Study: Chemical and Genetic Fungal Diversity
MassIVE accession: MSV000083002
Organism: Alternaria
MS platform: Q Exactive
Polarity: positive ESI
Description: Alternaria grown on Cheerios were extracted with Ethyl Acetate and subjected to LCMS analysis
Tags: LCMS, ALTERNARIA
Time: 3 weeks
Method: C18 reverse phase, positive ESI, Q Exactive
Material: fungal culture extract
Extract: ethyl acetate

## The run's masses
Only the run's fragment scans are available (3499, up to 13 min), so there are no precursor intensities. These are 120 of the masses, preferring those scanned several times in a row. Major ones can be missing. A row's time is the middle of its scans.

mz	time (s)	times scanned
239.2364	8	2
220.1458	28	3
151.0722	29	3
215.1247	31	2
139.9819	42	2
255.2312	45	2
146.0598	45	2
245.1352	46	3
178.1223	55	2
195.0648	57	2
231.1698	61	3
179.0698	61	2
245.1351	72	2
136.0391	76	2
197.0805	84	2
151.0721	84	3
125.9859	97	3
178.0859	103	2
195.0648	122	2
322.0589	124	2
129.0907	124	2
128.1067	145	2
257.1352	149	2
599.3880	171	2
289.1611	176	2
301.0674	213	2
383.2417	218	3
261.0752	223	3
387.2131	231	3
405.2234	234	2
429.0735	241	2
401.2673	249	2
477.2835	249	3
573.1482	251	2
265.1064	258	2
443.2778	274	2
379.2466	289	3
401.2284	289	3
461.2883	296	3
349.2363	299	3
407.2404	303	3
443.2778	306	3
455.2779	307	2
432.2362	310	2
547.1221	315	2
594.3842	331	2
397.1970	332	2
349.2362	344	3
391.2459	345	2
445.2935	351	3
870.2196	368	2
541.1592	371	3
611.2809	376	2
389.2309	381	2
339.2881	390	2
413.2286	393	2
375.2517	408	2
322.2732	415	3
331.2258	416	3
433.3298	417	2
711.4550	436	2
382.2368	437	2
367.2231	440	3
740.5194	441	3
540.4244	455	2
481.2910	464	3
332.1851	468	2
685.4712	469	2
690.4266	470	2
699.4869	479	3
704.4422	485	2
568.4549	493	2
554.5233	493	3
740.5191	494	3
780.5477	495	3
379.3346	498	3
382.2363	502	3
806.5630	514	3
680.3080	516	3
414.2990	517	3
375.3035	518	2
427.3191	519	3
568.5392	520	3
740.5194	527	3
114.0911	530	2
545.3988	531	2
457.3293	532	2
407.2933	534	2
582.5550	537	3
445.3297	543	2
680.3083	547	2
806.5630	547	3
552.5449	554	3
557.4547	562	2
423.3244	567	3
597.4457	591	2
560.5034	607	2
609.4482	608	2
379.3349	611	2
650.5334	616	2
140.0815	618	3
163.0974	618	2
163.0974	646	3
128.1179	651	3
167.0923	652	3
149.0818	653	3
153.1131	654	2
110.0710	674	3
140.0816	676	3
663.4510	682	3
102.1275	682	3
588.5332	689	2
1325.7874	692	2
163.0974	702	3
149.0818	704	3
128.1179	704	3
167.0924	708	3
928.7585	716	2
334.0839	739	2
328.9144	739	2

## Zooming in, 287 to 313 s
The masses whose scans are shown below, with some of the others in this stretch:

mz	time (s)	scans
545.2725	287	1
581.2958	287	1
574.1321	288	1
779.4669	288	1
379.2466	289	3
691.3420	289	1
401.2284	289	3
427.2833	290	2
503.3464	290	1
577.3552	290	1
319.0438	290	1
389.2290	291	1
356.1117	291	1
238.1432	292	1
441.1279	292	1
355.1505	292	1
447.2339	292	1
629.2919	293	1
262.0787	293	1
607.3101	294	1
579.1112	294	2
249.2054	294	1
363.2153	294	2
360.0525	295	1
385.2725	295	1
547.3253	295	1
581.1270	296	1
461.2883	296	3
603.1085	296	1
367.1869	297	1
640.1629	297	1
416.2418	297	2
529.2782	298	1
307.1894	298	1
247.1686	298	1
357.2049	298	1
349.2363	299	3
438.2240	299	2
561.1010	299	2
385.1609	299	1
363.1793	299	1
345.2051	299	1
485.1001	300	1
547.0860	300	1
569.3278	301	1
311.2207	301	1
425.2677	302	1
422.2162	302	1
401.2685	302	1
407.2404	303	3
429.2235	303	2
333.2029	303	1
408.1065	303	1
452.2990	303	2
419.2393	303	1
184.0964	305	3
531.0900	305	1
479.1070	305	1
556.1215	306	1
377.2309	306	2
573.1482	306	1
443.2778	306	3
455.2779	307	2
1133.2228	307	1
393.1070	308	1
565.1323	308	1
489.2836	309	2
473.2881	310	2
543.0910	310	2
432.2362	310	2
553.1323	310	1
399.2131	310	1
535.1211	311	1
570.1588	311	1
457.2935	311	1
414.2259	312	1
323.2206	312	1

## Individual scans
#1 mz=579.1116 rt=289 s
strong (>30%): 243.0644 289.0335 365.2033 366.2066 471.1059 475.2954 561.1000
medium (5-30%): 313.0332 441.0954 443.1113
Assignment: Composition C29H23O13+; not identified further. This scan alone may not settle the call.

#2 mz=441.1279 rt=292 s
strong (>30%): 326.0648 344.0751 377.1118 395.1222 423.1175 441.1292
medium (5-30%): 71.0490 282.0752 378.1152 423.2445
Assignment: Ion C22H21N2O8+, likely [M+H]+ of C22H20N2O8; structure open.
Peaks:
- 71.0490: C4H7O+
- 282.0752: C16H12NO4+ (loss of C6H9NO4)
- 326.0648: C17H12NO6+ (loss of C5H9NO2)
- 344.0751: C17H14NO7+ (loss of C5H7NO)
- 377.1118: C21H17N2O5+ (loss of CH2O2 + H2O)
- 395.1222: C21H19N2O6+ (loss of CH2O2)
- 423.1175: C22H19N2O7+ (loss of H2O)
- 441.1292: C22H21N2O8+ precursor

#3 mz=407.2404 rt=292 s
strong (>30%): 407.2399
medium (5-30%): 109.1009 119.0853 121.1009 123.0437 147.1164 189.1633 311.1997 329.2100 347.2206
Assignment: Ion C23H35O6+, likely [M+H]+ of C23H34O6; structure open.
Peaks:
- 109.1009: C8H13+
- 119.0853: C9H11+
- 123.0437: C7H7O2+
- 147.1164: C11H15+
- 189.1633: C14H21+
- 311.1997: C21H27O2+
- 329.2100: C21H29O3+ (loss of C2H6O3)
- 347.2206: C21H31O4+ (loss of C2H4O2)
- 407.2399: C23H35O6+ precursor

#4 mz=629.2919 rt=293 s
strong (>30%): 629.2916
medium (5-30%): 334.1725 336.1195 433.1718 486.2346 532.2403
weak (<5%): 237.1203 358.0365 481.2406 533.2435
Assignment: Ion C33H42N4NaO7+, likely [M+Na]+ of C33H42N4O7; structure open.
Peaks:
- 237.1203: C10H18N2NaO3+
- 334.1725: C15H25N3NaO4+
- 336.1195: C18H19NNaO4+
- 481.2406: C24H34N4NaO5+ (loss of C9H8O2)
- 486.2346: C27H33N3NaO4+ (loss of C6H9NO3)
- 532.2403: C28H35N3NaO6+ (loss of C5H7NO)
- 629.2916: C33H42N4NaO7+ precursor

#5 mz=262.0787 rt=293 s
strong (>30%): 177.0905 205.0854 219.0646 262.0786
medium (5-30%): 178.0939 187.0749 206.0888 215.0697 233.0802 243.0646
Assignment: Ion formula probably C14H13O5+. What was isolated is the M+1 isotope of that ion.

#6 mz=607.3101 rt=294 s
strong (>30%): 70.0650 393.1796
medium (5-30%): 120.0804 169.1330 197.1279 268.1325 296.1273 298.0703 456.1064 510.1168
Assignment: Elutes with scan 4, and together they fit one molecule, C33H42N4O7, as [M+Na]+ there and [M+H]+ here. The ion is then C33H43N4O7+.
Peaks:
- 70.0650: C4H8N+
- 120.0804: C8H10N+
- 169.1330: C9H17N2O+
- 197.1279: C10H17N2O2+
- 268.1325: C17H18NO2+
- 296.1273: C18H18NO3+
- 298.0703: C16H12NO5+
- 393.1796: C23H25N2O4+

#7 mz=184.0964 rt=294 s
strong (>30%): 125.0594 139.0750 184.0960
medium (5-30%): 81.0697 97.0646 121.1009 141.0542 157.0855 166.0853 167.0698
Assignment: Ion C9H14NO3+, likely [M+H]+ of C9H13NO3; structure open.
Peaks:
- 81.0697: C6H9+ (loss of C3H5NO3)
- 97.0646: C6H9O+ (loss of C3H5NO2)
- 125.0594: C7H9O2+ (loss of C2H5NO)
- 139.0750: C8H11O2+ (loss of CH3NO)
- 141.0542: C7H9O3+ (loss of C2H5N)
- 157.0855: C8H13O3+ (loss of HCN)
- 166.0853: C9H12NO2+ (loss of H2O)
- 167.0698: C9H11O3+ (loss of NH3)
- 184.0960: C9H14NO3+ precursor
Structure candidates for C9H13NO3 [M+H]+, most likely first:
- 3-Aipta, CC(=O)C1=C(O)C(C(C)C)NC1=O (0.20)
- none of these (0.80)

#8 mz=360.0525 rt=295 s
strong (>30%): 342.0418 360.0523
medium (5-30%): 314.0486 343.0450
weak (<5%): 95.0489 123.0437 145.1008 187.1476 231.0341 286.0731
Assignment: Ion C17H14NO6S+, likely [M+H]+ of C17H13NO6S; structure open.
Peaks:
- 342.0418: C17H12NO5S+ (loss of H2O)
- 360.0523: C17H14NO6S+ precursor

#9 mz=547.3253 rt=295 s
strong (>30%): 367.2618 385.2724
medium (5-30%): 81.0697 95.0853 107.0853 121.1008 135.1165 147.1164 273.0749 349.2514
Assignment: Ion C31H47O8+, likely [M+H]+ of C31H46O8; structure open.
Peaks:
- 81.0697: C6H9+
- 95.0853: C7H11+
- 107.0853: C8H11+
- 135.1165: C10H15+
- 147.1164: C11H15+
- 273.0749: C15H13O5+
- 349.2514: C25H33O+ (loss of C6H14O7)
- 367.2618: C25H35O2+ (loss of C6H12O6)
- 385.2724: C25H37O3+ (loss of C6H10O5)

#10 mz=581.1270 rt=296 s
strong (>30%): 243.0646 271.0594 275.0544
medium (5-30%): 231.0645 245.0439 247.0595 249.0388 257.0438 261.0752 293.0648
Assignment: Ion formula probably C29H25O13+.
Peaks:
- 231.0645: C13H11O4+
- 243.0646: C14H11O4+
- 245.0439: C13H9O5+
- 247.0595: C13H11O5+
- 249.0388: C12H9O6+
- 257.0438: C14H9O5+
- 261.0752: C14H13O5+
- 271.0594: C15H11O5+
- 275.0544: C14H11O6+
- 293.0648: C14H13O7+

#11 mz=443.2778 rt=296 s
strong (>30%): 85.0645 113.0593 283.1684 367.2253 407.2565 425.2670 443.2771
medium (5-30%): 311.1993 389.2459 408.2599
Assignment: Composition C27H39O5+; not identified further.
Peaks:
- 85.0645: C5H9O+
- 113.0593: C6H9O2+
- 283.1684: C19H23O2+ (loss of C8H16O3)
- 311.1993: C21H27O2+ (loss of C6H12O3)
- 367.2253: C24H31O3+ (loss of C3H8O2)
- 389.2459: C27H33O2+ (loss of 3 H2O)
- 407.2565: C27H35O3+ (loss of 2 H2O)
- 425.2670: C27H37O4+ (loss of H2O)
- 443.2771: C27H39O5+ precursor

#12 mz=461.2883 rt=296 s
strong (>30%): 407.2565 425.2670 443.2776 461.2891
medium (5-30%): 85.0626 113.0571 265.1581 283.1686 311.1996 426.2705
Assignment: Ion C27H41O6+, likely [M+H]+ of C27H40O6; structure open. Likely class: Steroids and steroid derivatives.
Peaks:
- 283.1686: C19H23O2+ (loss of C8H18O4)
- 311.1996: C21H27O2+ (loss of C6H14O4)
- 407.2565: C27H35O3+ (loss of 3 H2O)
- 425.2670: C27H37O4+ (loss of 2 H2O)
- 443.2776: C27H39O5+ (loss of H2O)
- 461.2891: C27H41O6+ precursor

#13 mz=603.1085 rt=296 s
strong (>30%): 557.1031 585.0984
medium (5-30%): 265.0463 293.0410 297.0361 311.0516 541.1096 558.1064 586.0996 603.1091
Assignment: Ion C29H24NaO13+, likely [M+Na]+ of C29H24O13; structure open. This ion alone may not settle the call.
Peaks:
- 265.0463: C14H10NaO4+
- 293.0410: C15H10NaO5+
- 297.0361: C14H10NaO6+
- 311.0516: C15H12NaO6+
- 541.1096: C28H22NaO10+ (loss of CH2O3)
- 557.1031: C28H22NaO11+ (loss of CH2O2)
- 585.0984: C29H22NaO12+ (loss of H2O)
- 603.1091: C29H24NaO13+ precursor

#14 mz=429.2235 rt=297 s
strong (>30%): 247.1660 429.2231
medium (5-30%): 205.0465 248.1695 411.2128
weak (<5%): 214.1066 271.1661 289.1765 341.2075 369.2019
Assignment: Comes out with scan 3, and together they fit one molecule, C23H34O6, as [M+H]+ there and [M+Na]+ here. The ion is then C23H34NaO6+.
Peaks:
- 205.0465: C9H10NaO4+
- 247.1660: C14H24NaO2+ (loss of C9H10O4)
- 271.1661: C16H24NaO2+ (loss of C7H10O4)
- 289.1765: C16H26NaO3+ (loss of C7H8O3)
- 411.2128: C23H32NaO5+ (loss of H2O)
- 429.2231: C23H34NaO6+ precursor

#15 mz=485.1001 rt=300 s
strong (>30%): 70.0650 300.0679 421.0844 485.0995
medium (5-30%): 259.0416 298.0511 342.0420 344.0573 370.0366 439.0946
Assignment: Ion C23H21N2O8S+, likely [M+H]+ of C23H20N2O8S; structure open.
Peaks:
- 70.0650: C4H8N+
- 259.0416: C14H11O3S+
- 300.0679: C16H14NO3S+ (loss of C7H7NO5)
- 342.0420: C17H12NO5S+ (loss of C6H9NO3)
- 344.0573: C17H14NO5S+ (loss of C6H7NO3)
- 370.0366: C18H12NO6S+ (loss of C5H9NO2)
- 421.0844: C22H17N2O5S+ (loss of CH2O2 + H2O)
- 439.0946: C22H19N2O6S+ (loss of CH2O2)
- 485.0995: C23H21N2O8S+ precursor

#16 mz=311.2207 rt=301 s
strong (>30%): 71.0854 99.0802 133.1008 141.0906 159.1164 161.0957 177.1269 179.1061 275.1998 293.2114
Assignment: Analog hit: FA 18:2;O | [M+H]+ | delta +13.9793 | +O -H2. Formula C18H30O4, [M+H]+. The link is tentative.
Peaks:
- 71.0854: C5H11+
- 99.0802: C6H11O+
- 133.1008: C10H13+ (loss of C8H18O4)
- 141.0906: C8H13O2+ (loss of C10H18O2)
- 161.0957: C11H13O+
- 177.1269: C12H17O+ (loss of C6H14O3)
- 179.1061: C11H15O2+ (loss of C7H16O2)
- 275.1998: C18H27O2+ (loss of 2 H2O)
- 293.2114: C18H29O3+ (loss of H2O)

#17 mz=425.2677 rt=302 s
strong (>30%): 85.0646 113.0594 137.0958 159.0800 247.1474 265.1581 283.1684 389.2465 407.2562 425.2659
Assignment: Composition C27H37O4+; not identified further.
Peaks:
- 85.0646: C5H9O+
- 113.0594: C6H9O2+
- 137.0958: C9H13O+
- 159.0800: C11H11O+
- 247.1474: C19H19+ (loss of C8H18O4)
- 265.1581: C19H21O+ (loss of C8H16O3)
- 283.1684: C19H23O2+ (loss of C8H14O2)
- 389.2465: C27H33O2+ (loss of 2 H2O)
- 407.2562: C27H35O3+ (loss of H2O)
- 425.2659: C27H37O4+ precursor

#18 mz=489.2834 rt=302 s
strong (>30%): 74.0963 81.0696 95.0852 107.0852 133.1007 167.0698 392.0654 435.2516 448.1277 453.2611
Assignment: Ion formula probably C28H41O7+.
Peaks:
- 81.0696: C6H9+
- 95.0852: C7H11+
- 107.0852: C8H11+
- 133.1007: C10H13+
- 167.0698: C9H11O3+
- 435.2516: C28H35O4+ (loss of 3 H2O)
- 453.2611: C28H37O5+ (loss of 2 H2O)

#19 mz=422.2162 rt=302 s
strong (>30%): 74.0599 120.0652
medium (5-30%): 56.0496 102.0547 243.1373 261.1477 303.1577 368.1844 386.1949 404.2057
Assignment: Ion C22H32NO7+, likely [M+H]+ of C22H31NO7; structure open.
Peaks:
- 56.0496: C3H6N+
- 74.0599: C3H8NO+
- 102.0547: C4H8NO2+
- 120.0652: C4H10NO3+
- 243.1373: C16H19O2+ (loss of C6H13NO5)
- 261.1477: C16H21O3+ (loss of C6H11NO4)
- 303.1577: C18H23O4+ (loss of C4H9NO3)
- 368.1844: C22H26NO4+ (loss of 3 H2O)
- 386.1949: C22H28NO5+ (loss of 2 H2O)
- 404.2057: C22H30NO6+ (loss of H2O)

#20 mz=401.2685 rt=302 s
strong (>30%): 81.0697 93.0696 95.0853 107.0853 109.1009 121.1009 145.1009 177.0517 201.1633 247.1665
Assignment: Composition C25H37O4+; not identified further.
Peaks:
- 81.0697: C6H9+
- 93.0696: C7H9+
- 95.0853: C7H11+
- 107.0853: C8H11+
- 109.1009: C8H13+
- 145.1009: C11H13+
- 201.1633: C15H21+

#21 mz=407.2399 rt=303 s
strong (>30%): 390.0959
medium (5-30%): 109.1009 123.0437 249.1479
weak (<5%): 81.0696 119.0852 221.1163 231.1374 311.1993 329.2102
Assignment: Ion formula probably C23H35O6+. This scan alone may not settle the call. Much of the strong signal is not assigned to this ion.

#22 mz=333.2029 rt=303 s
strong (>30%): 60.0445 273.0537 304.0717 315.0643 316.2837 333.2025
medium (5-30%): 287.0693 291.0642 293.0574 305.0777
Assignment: Elutes with scan 16, and together they fit one molecule, C18H30O4, as [M+H]+ there and [M+Na]+ here. The ion is then C18H30NaO4+.

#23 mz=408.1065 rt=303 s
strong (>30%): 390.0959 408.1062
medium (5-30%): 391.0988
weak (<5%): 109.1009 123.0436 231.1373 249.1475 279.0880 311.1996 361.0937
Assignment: Ion C22H18NO7+, likely [M+H]+ of C22H17NO7; structure open.
Peaks:
- 390.0959: C22H16NO6+ (loss of H2O)
- 408.1062: C22H18NO7+ precursor

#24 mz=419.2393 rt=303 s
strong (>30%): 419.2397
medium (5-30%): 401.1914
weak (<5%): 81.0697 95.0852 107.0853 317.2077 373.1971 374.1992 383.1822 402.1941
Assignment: Ion formula probably C22H36NaO6+.

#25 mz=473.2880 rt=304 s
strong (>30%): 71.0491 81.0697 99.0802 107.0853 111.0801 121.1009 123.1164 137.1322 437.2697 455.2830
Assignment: Ion formula probably C28H41O6+.
Peaks:
- 71.0491: C4H7O+
- 81.0697: C6H9+
- 99.0802: C6H11O+
- 107.0853: C8H11+
- 111.0801: C7H11O+
- 123.1164: C9H15+
- 137.1322: C10H17+

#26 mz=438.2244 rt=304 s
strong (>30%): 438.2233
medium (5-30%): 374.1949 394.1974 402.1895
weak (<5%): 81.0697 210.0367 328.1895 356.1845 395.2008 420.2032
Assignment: Ion C24H33NNaO5+, likely [M+Na]+ of C24H33NO5; structure open. This scan alone may not settle the call.
Peaks:
- 81.0697: C6H9+
- 210.0367: C7H9NNaO5+
- 328.1895: C20H26NO3+ (loss of C4H7NaO2)
- 356.1845: C21H26NO4+ (loss of C3H7NaO)
- 374.1949: C21H28NO5+ (loss of C3H5Na)
- 394.1974: C22H29NNaO4+ (loss of C2H4O)
- 438.2233: C24H33NNaO5+ precursor

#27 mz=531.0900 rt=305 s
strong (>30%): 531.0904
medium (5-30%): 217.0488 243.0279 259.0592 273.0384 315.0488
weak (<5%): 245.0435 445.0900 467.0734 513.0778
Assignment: Ion C28H19O11+, likely [M+H]+ of C28H18O11; structure open.
Peaks:
- 217.0488: C12H9O4+
- 243.0279: C13H7O5+
- 245.0435: C13H9O5+
- 259.0592: C14H11O5+
- 273.0384: C14H9O6+
- 315.0488: C16H11O7+
- 445.0900: C25H17O8+ (loss of C3H2O3)
- 467.0734: C27H15O8+ (loss of CH2O2 + H2O)
- 531.0904: C28H19O11+ precursor
Structure candidates for C28H18O11 [M+H]+, most likely first:
- dialtenuisol, COc1cc(O)c2c(=O)oc3c(-c4c(O)cc5c(c4O)c(=O)oc4cc(O)cc(C)c45)c(O)c(O)cc3c2c1 (0.16)
- none of these (0.84)

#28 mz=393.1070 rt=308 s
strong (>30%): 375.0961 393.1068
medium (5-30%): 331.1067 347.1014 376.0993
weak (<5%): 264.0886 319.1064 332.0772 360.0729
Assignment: Composition C21H17N2O6+; not identified further.
Peaks:
- 331.1067: C20H15N2O3+ (loss of CH2O3)
- 347.1014: C20H15N2O4+ (loss of CH2O2)
- 375.0961: C21H15N2O5+ (loss of H2O)
- 393.1068: C21H17N2O6+ precursor

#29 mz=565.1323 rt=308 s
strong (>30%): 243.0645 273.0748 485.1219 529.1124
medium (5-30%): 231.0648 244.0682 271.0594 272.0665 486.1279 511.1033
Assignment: Ion C29H25O12+, likely [M+H]+ of C29H24O12; structure open.
Peaks:
- 231.0648: C13H11O4+
- 243.0645: C14H11O4+
- 271.0594: C15H11O5+
- 272.0665: C15H12O5+•
- 273.0748: C15H13O5+
- 485.1219: C28H21O8+ (loss of CH4O4)
- 529.1124: C29H21O10+ (loss of 2 H2O)
Structure candidates for C29H24O12 [M+H]+, most likely first:
- COc1cc(O)c(C(=O)O)c(-c2c(C)cc(O)c(O)c2-c2c(O)c(O)cc(C)c2-c2cc(O)cc(O)c2C(=O)O)c1 (in silico) (0.13)
- none of these (0.87)

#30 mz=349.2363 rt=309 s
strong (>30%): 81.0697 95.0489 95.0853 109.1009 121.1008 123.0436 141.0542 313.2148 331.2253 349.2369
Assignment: Composition C21H33O4+; not identified further. Likely class: Prenol lipids.
Peaks:
- 81.0697: C6H9+
- 95.0489: C6H7O+
- 95.0853: C7H11+
- 109.1009: C8H13+
- 123.0436: C7H7O2+
- 141.0542: C7H9O3+
- 313.2148: C21H29O2+ (loss of 2 H2O)
- 331.2253: C21H31O3+ (loss of H2O)
- 349.2369: C21H33O4+ precursor

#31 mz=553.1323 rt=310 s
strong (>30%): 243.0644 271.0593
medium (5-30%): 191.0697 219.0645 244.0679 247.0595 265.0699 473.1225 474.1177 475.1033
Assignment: Ion C28H25O12+, likely [M+H]+ of C28H24O12; structure open.
Peaks:
- 191.0697: C11H11O3+
- 219.0645: C12H11O4+
- 243.0644: C14H11O4+
- 247.0595: C13H11O5+
- 265.0699: C13H13O6+
- 271.0593: C15H11O5+
- 473.1225: C27H21O8+ (loss of CH4O4)

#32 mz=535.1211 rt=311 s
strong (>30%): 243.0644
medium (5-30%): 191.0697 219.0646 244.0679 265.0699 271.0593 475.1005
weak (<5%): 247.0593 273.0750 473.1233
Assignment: Elutes with scan 31, and the two masses fit one molecule, C28H24O12, as [M+H]+ there and [M+H-H2O]+ here. So this ion is probably C28H23O11+.
Peaks:
- 191.0697: C11H11O3+
- 219.0646: C12H11O4+
- 243.0644: C14H11O4+
- 265.0699: C13H13O6+
- 271.0593: C15H11O5+
- 273.0750: C15H13O5+
- 475.1005: C26H19O9+ (loss of C2H4O2)
Structure candidates for C28H22O11 [M+H]+, most likely first:
- ustilaginoidin I, Cc1cc(=O)c2c(O)c3c(cc2o1)C(c1c(O)cc(O)c2c(O)c4c(cc12)OC(CO)CC4=O)C(O)=CC3O (0.15)
- none of these (0.85)

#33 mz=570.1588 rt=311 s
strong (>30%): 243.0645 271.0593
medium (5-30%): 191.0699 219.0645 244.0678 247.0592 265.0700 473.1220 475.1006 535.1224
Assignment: Elutes with scan 31, and together they fit one molecule, C28H24O12, as [M+H]+ there and [M+NH4]+ here. That would make the ion C28H28NO12+.
Peaks:
- 191.0699: C11H11O3+
- 219.0645: C12H11O4+
- 243.0645: C14H11O4+
- 247.0592: C13H11O5+
- 265.0700: C13H13O6+
- 271.0593: C15H11O5+
- 473.1220: C27H21O8+
- 475.1006: C26H19O9+
- 535.1224: C28H23O11+ (loss of H2O + NH3)

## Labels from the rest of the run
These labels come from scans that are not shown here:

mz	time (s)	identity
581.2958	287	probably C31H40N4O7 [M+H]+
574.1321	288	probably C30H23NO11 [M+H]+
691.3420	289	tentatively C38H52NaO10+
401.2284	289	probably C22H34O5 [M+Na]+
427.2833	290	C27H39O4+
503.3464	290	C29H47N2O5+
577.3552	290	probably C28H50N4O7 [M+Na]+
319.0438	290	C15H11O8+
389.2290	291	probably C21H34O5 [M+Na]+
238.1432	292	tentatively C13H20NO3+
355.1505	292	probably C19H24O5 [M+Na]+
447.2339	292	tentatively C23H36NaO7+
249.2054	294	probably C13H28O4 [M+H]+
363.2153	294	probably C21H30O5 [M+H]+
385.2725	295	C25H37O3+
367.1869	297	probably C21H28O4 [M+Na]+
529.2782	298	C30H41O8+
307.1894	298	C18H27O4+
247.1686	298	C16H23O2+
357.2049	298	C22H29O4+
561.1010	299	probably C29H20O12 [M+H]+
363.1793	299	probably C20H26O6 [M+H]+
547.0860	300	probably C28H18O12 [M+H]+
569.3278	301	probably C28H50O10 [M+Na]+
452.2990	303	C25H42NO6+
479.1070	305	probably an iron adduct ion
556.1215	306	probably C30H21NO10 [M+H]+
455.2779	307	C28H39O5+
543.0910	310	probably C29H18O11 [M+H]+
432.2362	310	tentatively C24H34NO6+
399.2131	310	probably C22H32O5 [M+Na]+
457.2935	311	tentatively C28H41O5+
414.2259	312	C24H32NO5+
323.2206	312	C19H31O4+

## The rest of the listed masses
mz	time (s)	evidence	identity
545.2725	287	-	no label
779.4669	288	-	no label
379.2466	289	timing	probably [M+H]+ of the molecule that gives 401.2284 (C22H34O5)
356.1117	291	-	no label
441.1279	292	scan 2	probably C22H20N2O8 [M+H]+
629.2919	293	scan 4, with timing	probably [M+Na]+ of the molecule that gives 607.3101 (C33H42N4O7)
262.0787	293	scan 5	perhaps an isotope peak of C14H13O5+
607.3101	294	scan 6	probably C33H42N4O7 [M+H]+
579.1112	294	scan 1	probably C29H23O13+
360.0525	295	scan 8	probably C17H13NO6S [M+H]+
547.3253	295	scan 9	probably C31H46O8 [M+H]+
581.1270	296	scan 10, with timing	probably [M+H]+ of the molecule that gives 603.1085 (C29H24O13)
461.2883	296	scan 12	probably C27H40O6 [M+H]+
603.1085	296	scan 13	probably C29H24O13 [M+Na]+
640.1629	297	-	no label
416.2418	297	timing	probably [M+H]+ of the molecule that gives 438.2240 (C24H33NO5)
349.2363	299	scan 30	C21H33O4+
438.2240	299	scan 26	probably C24H33NO5 [M+Na]+
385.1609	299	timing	probably [M+Na]+ of the molecule that gives 363.1793 (C20H26O6)
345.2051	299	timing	probably [M+H-H2O]+ of the molecule that gives 363.2153 (C21H30O5)
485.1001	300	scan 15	probably C23H20N2O8S [M+H]+
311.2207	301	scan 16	probably C18H30O4 [M+H]+
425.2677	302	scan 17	C27H37O4+
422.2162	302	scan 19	probably C22H31NO7 [M+H]+
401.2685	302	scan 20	C25H37O4+
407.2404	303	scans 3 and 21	probably C23H34O6 [M+H]+
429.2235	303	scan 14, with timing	probably [M+Na]+ of the molecule that gives 407.2404 (C23H34O6)
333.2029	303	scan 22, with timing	probably [M+Na]+ of the molecule that gives 311.2207 (C18H30O4)
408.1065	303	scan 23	probably C22H17NO7 [M+H]+
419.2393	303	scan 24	tentatively C22H36NaO6+
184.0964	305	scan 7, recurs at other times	probably C9H13NO3 [M+H]+ (perhaps background, or a peak's tail)
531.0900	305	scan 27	probably C28H18O11 [M+H]+
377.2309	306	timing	probably [M+H]+ of the molecule that gives 399.2131 (C22H32O5)
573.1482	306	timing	probably [M+NH4]+ of the molecule that gives 556.1215 (C30H21NO10)
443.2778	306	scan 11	C27H39O5+
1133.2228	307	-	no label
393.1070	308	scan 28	C21H17N2O6+
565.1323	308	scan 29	probably C29H24O12 [M+H]+
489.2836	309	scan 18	tentatively C28H41O7+
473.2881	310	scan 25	tentatively C28H41O6+
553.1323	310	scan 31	probably C28H24O12 [M+H]+
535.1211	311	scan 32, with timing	probably [M+H-H2O]+ of the molecule that gives 553.1323 (C28H24O12)
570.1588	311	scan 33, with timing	probably [M+NH4]+ of the molecule that gives 553.1323 (C28H24O12)

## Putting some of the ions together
- At 289 s, 2 masses probably come from one molecule, C22H34O5: 401.2284 [M+Na]+ and 379.2466 [M+H]+.
- At 294 s, 2 masses probably come from one molecule, C33H42N4O7: 607.3101 [M+H]+ and 629.2919 [M+Na]+.
- At 294 s, 2 masses probably come from one molecule, C21H30O5: 363.2153 [M+H]+ and 345.2051 [M+H-H2O]+.
- At 296 s, 2 masses probably come from one molecule, C29H24O13: 603.1085 [M+Na]+ and 581.1270 [M+H]+.
- At 299 s, 2 masses probably come from one molecule, C24H33NO5: 438.2240 [M+Na]+ and 416.2418 [M+H]+.
- At 299 s, 2 masses probably come from one molecule, C20H26O6: 363.1793 [M+H]+ and 385.1609 [M+Na]+.
- At 301 s, 2 masses probably come from one molecule, C18H30O4: 311.2207 [M+H]+ and 333.2029 [M+Na]+.
- At 303 s, 2 masses probably come from one molecule, C23H34O6: 407.2404 [M+H]+ and 429.2235 [M+Na]+.
- At 306 s, 2 masses probably come from one molecule, C30H21NO10: 556.1215 [M+H]+ and 573.1482 [M+NH4]+.
- At 310 s, 3 masses probably come from one molecule, C28H24O12: 553.1323 [M+H]+, 570.1588 [M+NH4]+ and 535.1211 [M+H-H2O]+.
- At 310 s, 2 masses probably come from one molecule, C22H32O5: 399.2131 [M+Na]+ and 377.2309 [M+H]+.